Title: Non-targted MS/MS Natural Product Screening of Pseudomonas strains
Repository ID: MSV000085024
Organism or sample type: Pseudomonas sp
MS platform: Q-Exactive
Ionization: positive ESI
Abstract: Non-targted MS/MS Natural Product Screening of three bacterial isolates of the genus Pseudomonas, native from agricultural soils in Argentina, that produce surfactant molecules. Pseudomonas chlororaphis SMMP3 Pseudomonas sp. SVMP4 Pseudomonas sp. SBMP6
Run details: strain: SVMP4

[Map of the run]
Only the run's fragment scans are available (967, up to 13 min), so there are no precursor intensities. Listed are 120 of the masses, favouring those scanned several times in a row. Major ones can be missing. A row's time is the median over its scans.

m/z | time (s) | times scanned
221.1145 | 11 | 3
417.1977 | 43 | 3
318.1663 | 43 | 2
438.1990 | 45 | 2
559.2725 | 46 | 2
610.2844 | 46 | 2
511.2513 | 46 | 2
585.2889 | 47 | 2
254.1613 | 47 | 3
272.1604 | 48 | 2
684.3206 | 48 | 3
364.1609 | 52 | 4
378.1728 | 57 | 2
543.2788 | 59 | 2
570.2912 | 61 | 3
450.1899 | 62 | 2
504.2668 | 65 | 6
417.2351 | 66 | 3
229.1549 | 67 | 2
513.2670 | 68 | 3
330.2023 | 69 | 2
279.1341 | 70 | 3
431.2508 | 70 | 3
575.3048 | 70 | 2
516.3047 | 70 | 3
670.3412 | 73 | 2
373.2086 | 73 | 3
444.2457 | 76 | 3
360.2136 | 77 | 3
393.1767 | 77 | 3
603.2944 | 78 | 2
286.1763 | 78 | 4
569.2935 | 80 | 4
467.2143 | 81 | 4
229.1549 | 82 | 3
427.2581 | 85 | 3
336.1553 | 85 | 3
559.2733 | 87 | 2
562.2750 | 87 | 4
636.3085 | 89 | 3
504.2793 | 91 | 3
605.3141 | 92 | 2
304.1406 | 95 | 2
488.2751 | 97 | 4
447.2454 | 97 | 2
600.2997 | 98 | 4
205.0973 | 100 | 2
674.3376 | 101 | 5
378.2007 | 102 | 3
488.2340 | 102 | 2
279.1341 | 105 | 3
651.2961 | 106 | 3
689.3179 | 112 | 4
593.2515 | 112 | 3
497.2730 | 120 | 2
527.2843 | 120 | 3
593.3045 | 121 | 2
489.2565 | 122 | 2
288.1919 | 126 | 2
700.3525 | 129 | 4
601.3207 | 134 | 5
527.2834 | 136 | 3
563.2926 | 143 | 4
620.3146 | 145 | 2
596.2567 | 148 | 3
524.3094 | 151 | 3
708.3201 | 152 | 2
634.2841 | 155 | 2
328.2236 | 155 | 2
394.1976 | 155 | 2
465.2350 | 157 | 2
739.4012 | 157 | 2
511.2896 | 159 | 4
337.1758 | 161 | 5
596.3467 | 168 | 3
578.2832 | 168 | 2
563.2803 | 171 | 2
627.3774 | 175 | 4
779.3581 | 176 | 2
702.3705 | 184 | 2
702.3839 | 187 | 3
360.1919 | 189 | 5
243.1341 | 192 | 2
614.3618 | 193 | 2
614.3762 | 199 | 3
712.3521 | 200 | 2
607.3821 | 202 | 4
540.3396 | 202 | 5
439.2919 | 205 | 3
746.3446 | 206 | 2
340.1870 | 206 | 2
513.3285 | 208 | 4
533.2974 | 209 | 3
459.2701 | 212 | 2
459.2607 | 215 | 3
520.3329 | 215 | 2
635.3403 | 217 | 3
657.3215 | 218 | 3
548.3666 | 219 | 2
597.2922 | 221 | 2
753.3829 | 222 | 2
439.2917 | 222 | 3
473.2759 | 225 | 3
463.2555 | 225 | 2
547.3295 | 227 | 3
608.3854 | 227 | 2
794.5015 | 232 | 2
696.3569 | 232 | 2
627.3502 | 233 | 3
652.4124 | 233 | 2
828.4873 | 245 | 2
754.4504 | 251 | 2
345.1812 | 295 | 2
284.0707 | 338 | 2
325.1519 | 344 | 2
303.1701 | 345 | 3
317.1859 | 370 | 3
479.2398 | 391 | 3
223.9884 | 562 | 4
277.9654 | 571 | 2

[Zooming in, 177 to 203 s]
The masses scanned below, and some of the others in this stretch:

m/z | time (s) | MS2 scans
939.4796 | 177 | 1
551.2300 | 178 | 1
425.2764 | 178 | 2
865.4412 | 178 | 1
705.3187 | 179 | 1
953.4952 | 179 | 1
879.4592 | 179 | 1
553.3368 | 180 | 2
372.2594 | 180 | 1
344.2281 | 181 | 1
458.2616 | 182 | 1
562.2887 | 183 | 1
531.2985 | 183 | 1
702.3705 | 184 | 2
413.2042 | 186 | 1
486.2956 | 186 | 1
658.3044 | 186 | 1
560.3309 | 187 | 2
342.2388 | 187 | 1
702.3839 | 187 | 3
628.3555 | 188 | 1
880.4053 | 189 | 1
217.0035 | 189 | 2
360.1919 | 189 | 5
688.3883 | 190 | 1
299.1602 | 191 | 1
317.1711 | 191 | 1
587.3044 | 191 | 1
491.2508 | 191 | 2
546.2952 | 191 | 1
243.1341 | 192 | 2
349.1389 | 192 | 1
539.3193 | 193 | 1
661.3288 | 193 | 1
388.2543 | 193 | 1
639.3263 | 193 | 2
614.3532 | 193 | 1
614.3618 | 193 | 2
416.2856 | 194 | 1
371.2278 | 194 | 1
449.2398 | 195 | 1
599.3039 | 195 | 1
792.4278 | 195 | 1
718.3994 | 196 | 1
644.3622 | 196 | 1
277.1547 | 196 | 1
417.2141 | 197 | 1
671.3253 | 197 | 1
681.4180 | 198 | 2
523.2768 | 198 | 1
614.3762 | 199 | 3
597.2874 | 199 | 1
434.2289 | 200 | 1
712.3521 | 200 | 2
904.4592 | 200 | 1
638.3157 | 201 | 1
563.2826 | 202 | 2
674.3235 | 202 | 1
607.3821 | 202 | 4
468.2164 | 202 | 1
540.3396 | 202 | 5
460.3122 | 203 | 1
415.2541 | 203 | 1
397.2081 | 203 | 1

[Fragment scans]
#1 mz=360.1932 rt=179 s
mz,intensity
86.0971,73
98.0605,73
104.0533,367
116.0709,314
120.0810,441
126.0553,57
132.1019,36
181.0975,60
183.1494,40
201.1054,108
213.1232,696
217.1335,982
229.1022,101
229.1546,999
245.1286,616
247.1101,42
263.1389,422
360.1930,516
[M+H]+ of C19H25N3O4; probably Pro-Phe-Pro, O=C(NC(Cc1ccccc1)C(=O)N1CCCC1C(=O)O)C1CCCN1 or a near isomer. Class: Polypeptides.
Fragment ions:
  86.0971: C5H12N+
  98.0605: C5H8NO+
  116.0709: C5H10NO2+
  120.0810: C8H10N+
  126.0553: C6H8NO2+
  181.0975: C9H13N2O2+
  213.1232: C10H17N2O3+
  217.1335: C13H17N2O+
  229.1022: C18H13+
  229.1546: C11H21N2O3+
  245.1286: C14H17N2O2+
  263.1389: C14H19N2O3+ (C5H7NO lost)
  360.1930: precursor

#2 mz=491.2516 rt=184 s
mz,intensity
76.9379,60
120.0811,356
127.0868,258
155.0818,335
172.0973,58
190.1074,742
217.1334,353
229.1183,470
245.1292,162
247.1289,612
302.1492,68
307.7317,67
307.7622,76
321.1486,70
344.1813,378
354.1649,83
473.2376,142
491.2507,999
Fragments with one fitting formula: 172.0973 C8H14NO3+, 155.0818 C7H11N2O2+, 127.0868 C6H11N2O+, 120.0811 C8H10N+. Commonly read as 120.0811 (phenylalanine immonium), though other structures fit. Formula: undetermined. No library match.

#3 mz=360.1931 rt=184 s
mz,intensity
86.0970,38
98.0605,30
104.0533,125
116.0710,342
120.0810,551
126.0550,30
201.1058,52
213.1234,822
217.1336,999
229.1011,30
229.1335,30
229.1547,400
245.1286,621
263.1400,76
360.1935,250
[M+H]+ of C19H25N3O4; probably Pro-Phe-Pro, O=C(NC(Cc1ccccc1)C(=O)N1CCCC1C(=O)O)C1CCCN1 or a near isomer. Class: Polypeptides.
Fragment ions:
  116.0710: C5H10NO2+
  120.0810: C8H10N+
  213.1234: C10H17N2O3+
  217.1336: C13H17N2O+
  229.1547: C11H21N2O3+
  245.1286: C14H17N2O2+
  263.1400: C14H19N2O3+ (C5H7NO lost)
  360.1935: precursor

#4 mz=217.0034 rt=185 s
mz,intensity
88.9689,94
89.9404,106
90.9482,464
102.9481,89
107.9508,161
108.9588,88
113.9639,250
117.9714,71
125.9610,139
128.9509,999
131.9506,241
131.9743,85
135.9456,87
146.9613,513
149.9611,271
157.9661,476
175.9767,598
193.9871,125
Likely inorganic or metal-containing ion.

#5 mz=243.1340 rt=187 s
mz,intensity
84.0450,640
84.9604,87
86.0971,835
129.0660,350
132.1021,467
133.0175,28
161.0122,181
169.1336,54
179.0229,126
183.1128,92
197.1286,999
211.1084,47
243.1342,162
Likely formula C11H18N2O4 ([M+H]+, ion C11H19N2O4+).
Chance of each structure for C11H18N2O4 [M+H]+:
  3-(5-butan-2-yl-3,6-dioxopiperazin-2-yl)propanoic acid, CCC(C)C1NC(=O)C(CCC(=O)O)NC1=O (0.07)
  PyroglutamylIsoleucine, CCC(C)C(NC(=O)C1CCC(=O)N1)C(=O)O (0.06)
  Pyroglutamylleucine, CC(C)CC(NC(=O)C1CCC(=O)N1)C(=O)O (0.05)
  not listed (0.82)
Fragment ions:
  84.0450: C4H6NO+
  86.0971: C5H12N+
  129.0660: C5H9N2O2+
  132.1021: C6H14NO2+
  169.1336: C9H17N2O+ (C2H2O3 lost)
  183.1128: C9H15N2O2+ (C2H4O2 lost)
  197.1286: C10H17N2O2+ (CH2O2 lost)
  211.1084: C10H15N2O3+ (CH4O lost)
  243.1342: precursor

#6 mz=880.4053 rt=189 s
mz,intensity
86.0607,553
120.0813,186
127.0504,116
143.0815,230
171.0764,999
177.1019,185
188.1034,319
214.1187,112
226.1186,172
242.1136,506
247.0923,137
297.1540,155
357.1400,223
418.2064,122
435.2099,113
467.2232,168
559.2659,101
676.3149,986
Fragments with one fitting formula: 171.0764 C7H11N2O3+, 143.0815 C6H11N2O2+, 127.0504 C5H7N2O2+, 120.0813 C8H10N+. Commonly read as 120.0813 (phenylalanine immonium), though other structures fit. Formula: undetermined. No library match.

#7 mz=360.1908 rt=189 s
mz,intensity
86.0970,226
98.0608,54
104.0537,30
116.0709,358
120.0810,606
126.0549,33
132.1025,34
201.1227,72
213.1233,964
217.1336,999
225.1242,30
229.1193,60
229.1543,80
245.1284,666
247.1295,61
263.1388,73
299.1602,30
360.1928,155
[M+H]+ of C19H25N3O4; probably Phe-Pro-Pro, NC(Cc1ccccc1)C(=O)N1CCCC1C(=O)N1CCCC1C(=O)O or a near isomer. Class: Polypeptides.
Fragment ions:
  86.0970: C5H12N+
  98.0608: C5H8NO+
  116.0709: C5H10NO2+
  120.0810: C8H10N+
  201.1227: C9H17N2O3+
  213.1233: C10H17N2O3+
  217.1336: C13H17N2O+
  229.1193: C10H17N2O4+
  229.1543: C11H21N2O3+
  245.1284: C14H17N2O2+
  263.1388: C14H19N2O3+ (C5H7NO lost)
  360.1928: precursor

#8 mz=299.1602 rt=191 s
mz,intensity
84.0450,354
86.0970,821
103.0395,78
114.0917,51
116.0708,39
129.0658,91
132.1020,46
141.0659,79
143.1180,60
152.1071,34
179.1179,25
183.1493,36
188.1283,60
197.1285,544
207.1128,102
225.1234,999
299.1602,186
Ion formula C14H23N2O5+; adduct and structure open. Class: Carboxylic acids and derivatives.
Fragment ions:
  84.0450: C4H6NO+
  86.0970: C5H12N+
  103.0395: C4H7O3+
  114.0917: C6H12NO+
  129.0658: C5H9N2O2+
  132.1020: C6H14NO2+
  141.0659: C6H9N2O2+
  143.1180: C7H15N2O+
  188.1283: C9H18NO3+
  197.1285: C10H17N2O2+
  207.1128: C11H15N2O2+ (C3H8O3 lost)
  225.1234: C11H17N2O3+ (C3H6O2 lost)
  299.1602: precursor

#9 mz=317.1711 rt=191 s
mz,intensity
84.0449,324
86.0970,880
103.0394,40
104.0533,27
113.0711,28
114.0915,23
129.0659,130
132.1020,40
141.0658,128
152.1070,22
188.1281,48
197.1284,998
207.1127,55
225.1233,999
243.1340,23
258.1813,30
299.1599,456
Likely formula C14H24N2O6 ([M+H]+, ion C14H25N2O6+). Class: Carboxylic acids and derivatives.
Fragment ions:
  84.0449: C4H6NO+
  86.0970: C5H12N+
  129.0659: C5H9N2O2+
  141.0658: C6H9N2O2+
  188.1281: C9H18NO3+
  197.1284: C10H17N2O2+
  207.1127: C11H15N2O2+
  225.1233: C11H17N2O3+ (C3H8O3 lost)
  299.1599: C14H23N2O5+ (H2O lost)

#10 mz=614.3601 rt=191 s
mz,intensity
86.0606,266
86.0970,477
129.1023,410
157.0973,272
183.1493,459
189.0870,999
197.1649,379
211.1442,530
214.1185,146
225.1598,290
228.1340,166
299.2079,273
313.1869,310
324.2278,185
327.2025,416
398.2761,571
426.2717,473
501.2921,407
Fragments with one fitting formula: 157.0973 C7H13N2O2+, 129.1023 C6H13N2O+, 86.0970 C5H12N+, 86.0606 C4H8NO+. Commonly read as 86.0970 (leucine or isoleucine immonium), though other structures fit. Formula: undetermined. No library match.

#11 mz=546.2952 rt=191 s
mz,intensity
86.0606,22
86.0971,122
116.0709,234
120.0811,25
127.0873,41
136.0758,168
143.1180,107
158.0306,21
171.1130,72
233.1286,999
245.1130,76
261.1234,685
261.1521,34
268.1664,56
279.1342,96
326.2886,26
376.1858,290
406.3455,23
Fragments with one fitting formula: 171.1130 C8H15N2O2+, 143.1180 C7H15N2O+, 136.0758 C8H10NO+, 116.0709 C5H10NO2+. Commonly read as 136.0758 (tyrosine immonium), though other structures fit. Formula: undetermined. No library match.

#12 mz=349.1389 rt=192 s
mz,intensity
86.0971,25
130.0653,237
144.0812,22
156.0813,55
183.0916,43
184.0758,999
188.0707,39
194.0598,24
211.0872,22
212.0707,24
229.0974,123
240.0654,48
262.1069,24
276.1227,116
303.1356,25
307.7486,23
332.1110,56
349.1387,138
Candidate ion formulas, none certain: C17H21N2O6+ 0.90. The first would be C17H20N2O6 as [M+H]+. Assuming C17H21N2O6+: assigned ions: 276.1227 C15H18NO4+, 240.0654 C14H10NO3+, 229.0974 C13H13N2O2+, 184.0758 C12H10NO+, 183.0916 C12H11N2+, 156.0813 C11H10N+, 130.0653 C9H8N+. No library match.

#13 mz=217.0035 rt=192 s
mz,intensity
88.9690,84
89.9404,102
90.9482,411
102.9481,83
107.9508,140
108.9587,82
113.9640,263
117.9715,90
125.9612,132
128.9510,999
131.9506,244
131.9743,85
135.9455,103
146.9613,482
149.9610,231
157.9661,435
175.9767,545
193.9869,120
Likely inorganic or metal-containing ion.

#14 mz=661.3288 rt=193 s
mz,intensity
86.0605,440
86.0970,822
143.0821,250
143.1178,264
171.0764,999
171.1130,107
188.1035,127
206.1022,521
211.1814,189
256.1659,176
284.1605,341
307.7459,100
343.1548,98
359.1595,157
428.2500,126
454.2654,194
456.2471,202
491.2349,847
Fragments with one fitting formula: 171.1130 C8H15N2O2+, 171.0764 C7H11N2O3+, 143.1178 C7H15N2O+, 143.0821 C6H11N2O2+, 86.0970 C5H12N+, 86.0605 C4H8NO+. Commonly read as 86.0970 (leucine or isoleucine immonium), though other structures fit. Candidate ion formulas, none certain: C29H49N4O13+ 0.12. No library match.

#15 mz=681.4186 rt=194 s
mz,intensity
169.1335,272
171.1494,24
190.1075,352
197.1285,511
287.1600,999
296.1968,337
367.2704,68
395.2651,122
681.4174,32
Fragments with one fitting formula: 169.1335 C9H17N2O+. Candidate ion formulas, none certain: C33H57N6O9+ 0.21. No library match.

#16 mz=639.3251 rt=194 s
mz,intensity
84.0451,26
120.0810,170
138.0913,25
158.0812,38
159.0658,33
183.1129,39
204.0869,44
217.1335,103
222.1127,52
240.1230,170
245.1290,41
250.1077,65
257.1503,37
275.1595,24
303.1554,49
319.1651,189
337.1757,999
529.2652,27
Fragments with one fitting formula: 120.0810 C8H10N+. Commonly read as 120.0810 (phenylalanine immonium), though other structures fit. Candidate ion formulas, none certain: C28H52N2O12P+ 0.10. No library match.

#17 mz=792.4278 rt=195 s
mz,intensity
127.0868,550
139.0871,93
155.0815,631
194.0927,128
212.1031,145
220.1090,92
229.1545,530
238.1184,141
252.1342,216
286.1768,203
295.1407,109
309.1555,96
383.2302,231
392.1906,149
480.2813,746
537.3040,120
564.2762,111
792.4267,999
Best ion formula, uncertain: C36H58N9O11+.
Fragment ions:
  127.0868: C6H11N2O+
  139.0871: C7H11N2O+
  155.0815: C7H11N2O2+
  194.0927: C9H12N3O2+
  212.1031: C9H14N3O3+
  220.1090: C11H14N3O2+
  229.1545: C11H21N2O3+
  238.1184: C11H16N3O3+
  252.1342: C12H18N3O3+
  286.1768: C13H24N3O4+
  295.1407: C13H19N4O4+
  564.2762: C22H40N6O11+•
  792.4267: precursor

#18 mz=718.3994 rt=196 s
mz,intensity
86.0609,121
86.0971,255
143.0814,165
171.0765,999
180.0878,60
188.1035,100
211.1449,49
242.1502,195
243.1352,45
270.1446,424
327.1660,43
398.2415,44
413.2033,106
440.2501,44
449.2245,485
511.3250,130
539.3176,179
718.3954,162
Fragments with one fitting formula: 171.0765 C7H11N2O3+, 143.0814 C6H11N2O2+. Formula: undetermined. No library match.

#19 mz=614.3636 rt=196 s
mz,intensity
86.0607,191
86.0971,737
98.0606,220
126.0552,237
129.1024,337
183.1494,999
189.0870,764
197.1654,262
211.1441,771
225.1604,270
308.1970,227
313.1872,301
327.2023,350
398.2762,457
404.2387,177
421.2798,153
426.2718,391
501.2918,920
Fragments with one fitting formula: 129.1024 C6H13N2O+, 126.0552 C6H8NO2+, 98.0606 C5H8NO+. Formula: undetermined. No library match.

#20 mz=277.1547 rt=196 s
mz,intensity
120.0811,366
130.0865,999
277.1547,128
Likely formula C15H20N2O3 ([M+H]+, ion C15H21N2O3+).
Chance of each structure for C15H20N2O3 [M+H]+:
  COC(=O)C1CCCN1C(=O)C(N)Cc1ccccc1 (in silico) (0.10)
  COC(=O)NC(C(=O)N1CCc2ccccc21)C(C)C (0.03)
  not listed (0.87)
Fragment ions:
  120.0811: C8H10N+
  130.0865: C6H12NO2+
  277.1547: precursor

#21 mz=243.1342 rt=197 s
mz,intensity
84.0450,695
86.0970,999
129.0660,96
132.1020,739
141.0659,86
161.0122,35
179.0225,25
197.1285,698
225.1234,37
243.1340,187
Ion formula C11H19N2O4+; adduct and structure open. Class: Carboxylic acids and derivatives.
Fragment ions:
  84.0450: C4H6NO+
  86.0970: C5H12N+
  129.0660: C5H9N2O2+
  132.1020: C6H14NO2+
  141.0659: C6H9N2O2+
  197.1285: C10H17N2O2+ (CH2O2 lost)
  243.1340: precursor

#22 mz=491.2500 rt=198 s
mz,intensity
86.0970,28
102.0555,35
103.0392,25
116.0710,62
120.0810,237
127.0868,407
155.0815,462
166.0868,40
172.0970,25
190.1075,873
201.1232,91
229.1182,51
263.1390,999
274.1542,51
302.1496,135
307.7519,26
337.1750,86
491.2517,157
Best ion formula, uncertain: C24H35N4O7+.
Chance of each structure for C24H34N4O7 [M+H]+:
  CCC(C)C(NC(=O)C(N)CC(=O)O)C(=O)N1CCCC1C(=O)NC(Cc1ccccc1)C(=O)O (0.14)
  not listed (0.86)
Fragment ions:
  116.0710: C5H10NO2+
  120.0810: C8H10N+
  127.0868: C6H11N2O+
  155.0815: C7H11N2O2+
  190.1075: C8H16NO4+
  201.1232: C9H17N2O3+
  229.1182: C10H17N2O4+
  263.1390: C14H19N2O3+
  302.1496: C16H20N3O3+
  491.2517: precursor

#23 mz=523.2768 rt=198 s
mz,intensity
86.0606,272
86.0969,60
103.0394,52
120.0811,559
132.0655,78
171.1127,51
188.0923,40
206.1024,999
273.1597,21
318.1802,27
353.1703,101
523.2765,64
Fragments with one fitting formula: 171.1127 C8H15N2O2+, 132.0655 C5H10NO3+, 120.0811 C8H10N+, 103.0394 C4H7O3+, 86.0969 C5H12N+, 86.0606 C4H8NO+. Commonly read as 120.0811 (phenylalanine immonium), though other structures fit. Candidate ion formulas, none certain: C25H39N4O8+ 0.28. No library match.

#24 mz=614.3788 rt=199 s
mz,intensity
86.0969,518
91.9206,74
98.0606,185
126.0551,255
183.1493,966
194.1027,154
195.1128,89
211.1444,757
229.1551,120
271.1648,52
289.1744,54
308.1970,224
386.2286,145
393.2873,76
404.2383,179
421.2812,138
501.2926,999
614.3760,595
Likely formula C29H51N5O9 ([M+H]+, ion C29H52N5O9+).
Fragment ions:
  86.0969: C5H12N+
  98.0606: C5H8NO+
  126.0551: C6H8NO2+
  183.1493: C10H19N2O+
  194.1027: C7H16NO5+
  195.1128: C10H15N2O2+
  211.1444: C11H19N2O2+
  229.1551: C11H21N2O3+
  271.1648: C13H23N2O4+
  308.1970: C16H26N3O3+
  386.2286: C18H32N3O6+
  393.2873: C21H37N4O3+
  501.2926: C23H41N4O8+
  614.3760: precursor

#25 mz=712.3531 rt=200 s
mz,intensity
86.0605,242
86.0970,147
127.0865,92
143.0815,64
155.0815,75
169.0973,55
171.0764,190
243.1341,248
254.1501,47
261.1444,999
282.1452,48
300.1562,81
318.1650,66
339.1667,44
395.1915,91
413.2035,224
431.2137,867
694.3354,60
Fragments with one fitting formula: 171.0764 C7H11N2O3+, 169.0973 C8H13N2O2+, 155.0815 C7H11N2O2+, 143.0815 C6H11N2O2+, 127.0865 C6H11N2O+, 86.0970 C5H12N+, 86.0605 C4H8NO+. Formula: undetermined. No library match.

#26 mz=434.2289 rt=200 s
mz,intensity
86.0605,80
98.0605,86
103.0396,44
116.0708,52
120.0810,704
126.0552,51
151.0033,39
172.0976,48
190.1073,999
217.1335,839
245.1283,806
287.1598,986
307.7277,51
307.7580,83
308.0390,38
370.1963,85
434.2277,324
Likely formula C22H31N3O6 ([M+H]+, ion C22H32N3O6+).
Chance of each structure for C22H31N3O6 [M+H]+:
  NC(Cc1ccccc1)C(=O)N1CCCC1C(=O)N1CCCC1C(=O)OCC(O)CO (in silico) (0.13)
  O=C(NC(Cc1ccccc1)C(=O)N1CCCC1C(=O)OCC(O)CO)C1CCCN1 (in silico) (0.04)
  not listed (0.83)
Fragment ions:
  86.0605: C4H8NO+
  98.0605: C5H8NO+
  103.0396: C4H7O3+
  116.0708: C5H10NO2+
  120.0810: C8H10N+
  126.0552: C6H8NO2+
  172.0976: C8H14NO3+
  190.1073: C8H16NO4+
  217.1335: C13H17N2O+
  245.1283: C14H17N2O2+
  287.1598: C13H23N2O5+
  434.2277: precursor

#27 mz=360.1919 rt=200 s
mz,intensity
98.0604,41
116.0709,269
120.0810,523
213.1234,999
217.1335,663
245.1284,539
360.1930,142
[M+H]+ of C19H25N3O4; probably Phe-Pro-Pro, NC(Cc1ccccc1)C(=O)N1CCCC1C(=O)N1CCCC1C(=O)O or a near isomer. Class: Polypeptides.
Fragment ions:
  98.0604: C5H8NO+
  116.0709: C5H10NO2+
  120.0810: C8H10N+
  213.1234: C10H17N2O3+
  217.1335: C13H17N2O+
  245.1284: C14H17N2O2+
  360.1930: precursor

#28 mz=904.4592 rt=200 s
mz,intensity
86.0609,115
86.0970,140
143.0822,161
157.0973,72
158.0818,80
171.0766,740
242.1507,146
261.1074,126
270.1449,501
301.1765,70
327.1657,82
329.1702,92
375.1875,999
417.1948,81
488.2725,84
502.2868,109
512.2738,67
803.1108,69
Fragments with one fitting formula: 171.0766 C7H11N2O3+, 158.0818 C7H12NO3+, 157.0973 C7H13N2O2+, 143.0822 C6H11N2O2+, 86.0970 C5H12N+. Formula: undetermined. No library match.

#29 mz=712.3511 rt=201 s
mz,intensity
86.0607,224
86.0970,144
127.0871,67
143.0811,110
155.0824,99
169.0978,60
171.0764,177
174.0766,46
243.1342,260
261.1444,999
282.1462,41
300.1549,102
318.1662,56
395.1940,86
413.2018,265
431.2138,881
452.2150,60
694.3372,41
Fragments with one fitting formula: 171.0764 C7H11N2O3+, 169.0978 C8H13N2O2+, 127.0871 C6H11N2O+, 86.0970 C5H12N+. Candidate ion formulas, none certain: C31H50N7O12+ 0.12. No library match.

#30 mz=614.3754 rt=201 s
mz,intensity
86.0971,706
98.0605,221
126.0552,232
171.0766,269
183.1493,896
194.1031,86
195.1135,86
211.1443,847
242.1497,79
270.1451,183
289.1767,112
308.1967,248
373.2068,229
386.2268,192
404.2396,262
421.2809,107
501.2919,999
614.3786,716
Likely formula C29H51N5O9 ([M+H]+, ion C29H52N5O9+).
Fragment ions:
  86.0971: C5H12N+
  98.0605: C5H8NO+
  126.0552: C6H8NO2+
  171.0766: C7H11N2O3+
  183.1493: C10H19N2O+
  195.1135: C10H15N2O2+
  211.1443: C11H19N2O2+
  242.1497: C11H20N3O3+
  270.1451: C12H20N3O4+
  289.1767: C13H25N2O5+
  308.1967: C16H26N3O3+
  404.2396: C18H34N3O7+
  501.2919: C23H41N4O8+
  614.3786: precursor

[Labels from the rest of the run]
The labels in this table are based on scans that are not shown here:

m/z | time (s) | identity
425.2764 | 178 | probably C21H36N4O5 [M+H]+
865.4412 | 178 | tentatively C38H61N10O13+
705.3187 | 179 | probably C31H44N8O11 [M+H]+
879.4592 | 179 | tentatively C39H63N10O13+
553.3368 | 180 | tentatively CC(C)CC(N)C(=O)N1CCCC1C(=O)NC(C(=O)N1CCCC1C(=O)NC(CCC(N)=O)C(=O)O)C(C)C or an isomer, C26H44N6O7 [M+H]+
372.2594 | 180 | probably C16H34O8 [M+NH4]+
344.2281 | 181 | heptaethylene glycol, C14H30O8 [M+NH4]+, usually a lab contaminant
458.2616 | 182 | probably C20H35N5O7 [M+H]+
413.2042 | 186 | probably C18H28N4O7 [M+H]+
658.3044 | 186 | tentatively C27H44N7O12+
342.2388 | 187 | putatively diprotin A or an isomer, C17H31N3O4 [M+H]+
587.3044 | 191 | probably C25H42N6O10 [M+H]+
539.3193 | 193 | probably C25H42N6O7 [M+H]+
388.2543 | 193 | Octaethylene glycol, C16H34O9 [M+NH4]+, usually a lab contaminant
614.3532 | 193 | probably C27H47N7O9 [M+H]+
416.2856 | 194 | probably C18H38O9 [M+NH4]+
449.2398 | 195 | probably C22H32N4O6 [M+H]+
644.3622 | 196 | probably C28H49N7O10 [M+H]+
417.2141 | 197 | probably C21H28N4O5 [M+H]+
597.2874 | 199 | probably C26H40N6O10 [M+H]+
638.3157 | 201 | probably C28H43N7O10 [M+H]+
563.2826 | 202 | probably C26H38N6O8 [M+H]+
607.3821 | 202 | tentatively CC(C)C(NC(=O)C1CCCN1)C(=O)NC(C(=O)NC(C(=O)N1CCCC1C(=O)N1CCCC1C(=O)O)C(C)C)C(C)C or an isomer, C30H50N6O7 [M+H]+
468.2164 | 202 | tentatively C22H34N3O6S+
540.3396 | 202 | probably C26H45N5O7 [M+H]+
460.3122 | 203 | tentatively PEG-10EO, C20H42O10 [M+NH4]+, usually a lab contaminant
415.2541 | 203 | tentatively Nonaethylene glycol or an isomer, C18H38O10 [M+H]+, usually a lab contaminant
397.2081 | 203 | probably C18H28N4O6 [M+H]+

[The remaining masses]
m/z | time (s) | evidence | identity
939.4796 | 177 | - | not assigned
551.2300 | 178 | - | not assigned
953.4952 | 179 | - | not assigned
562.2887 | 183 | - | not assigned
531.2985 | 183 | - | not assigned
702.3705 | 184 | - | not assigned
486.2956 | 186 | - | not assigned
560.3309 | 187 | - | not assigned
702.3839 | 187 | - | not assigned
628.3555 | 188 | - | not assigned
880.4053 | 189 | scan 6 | not assigned
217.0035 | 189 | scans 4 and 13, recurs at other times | probably an inorganic or metal-containing ion (perhaps background, or a peak's tail)
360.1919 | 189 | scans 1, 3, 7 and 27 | likely Pro-Phe-Pro or an isomer, C19H25N3O4 [M+H]+
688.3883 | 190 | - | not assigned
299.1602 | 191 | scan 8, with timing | probably [M+H-H2O]+ of the molecule that gives 317.1711 (C14H24N2O6)
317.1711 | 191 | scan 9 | probably C14H24N2O6 [M+H]+
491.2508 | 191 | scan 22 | tentatively C24H35N4O7+
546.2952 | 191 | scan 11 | not assigned
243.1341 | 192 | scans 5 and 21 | probably C11H18N2O4 [M+H]+
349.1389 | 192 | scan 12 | not assigned
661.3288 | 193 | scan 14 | not assigned
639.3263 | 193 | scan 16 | not assigned
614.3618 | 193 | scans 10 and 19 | not assigned
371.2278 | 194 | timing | probably [M+H]+ of the molecule that gives 388.2543 (Octaethylene glycol), usually a lab contaminant
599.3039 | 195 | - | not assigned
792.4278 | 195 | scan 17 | tentatively C36H58N9O11+
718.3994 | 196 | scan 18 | not assigned
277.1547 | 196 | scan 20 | probably C15H20N2O3 [M+H]+
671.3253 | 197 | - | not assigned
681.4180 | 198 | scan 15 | not assigned
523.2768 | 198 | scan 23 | not assigned
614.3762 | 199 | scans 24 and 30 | probably C29H51N5O9 [M+H]+
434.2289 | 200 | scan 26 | probably C22H31N3O6 [M+H]+
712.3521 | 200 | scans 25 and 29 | not assigned
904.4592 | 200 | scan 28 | not assigned
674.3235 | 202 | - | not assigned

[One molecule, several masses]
- At 191 s, 2 masses probably come from one molecule, C14H24N2O6: 317.1711 [M+H]+ and 299.1602 [M+H-H2O]+.
- At 193 s, 2 masses probably come from one molecule, Octaethylene glycol (C16H34O9), usually a lab contaminant: 388.2543 [M+NH4]+ and 371.2278 [M+H]+.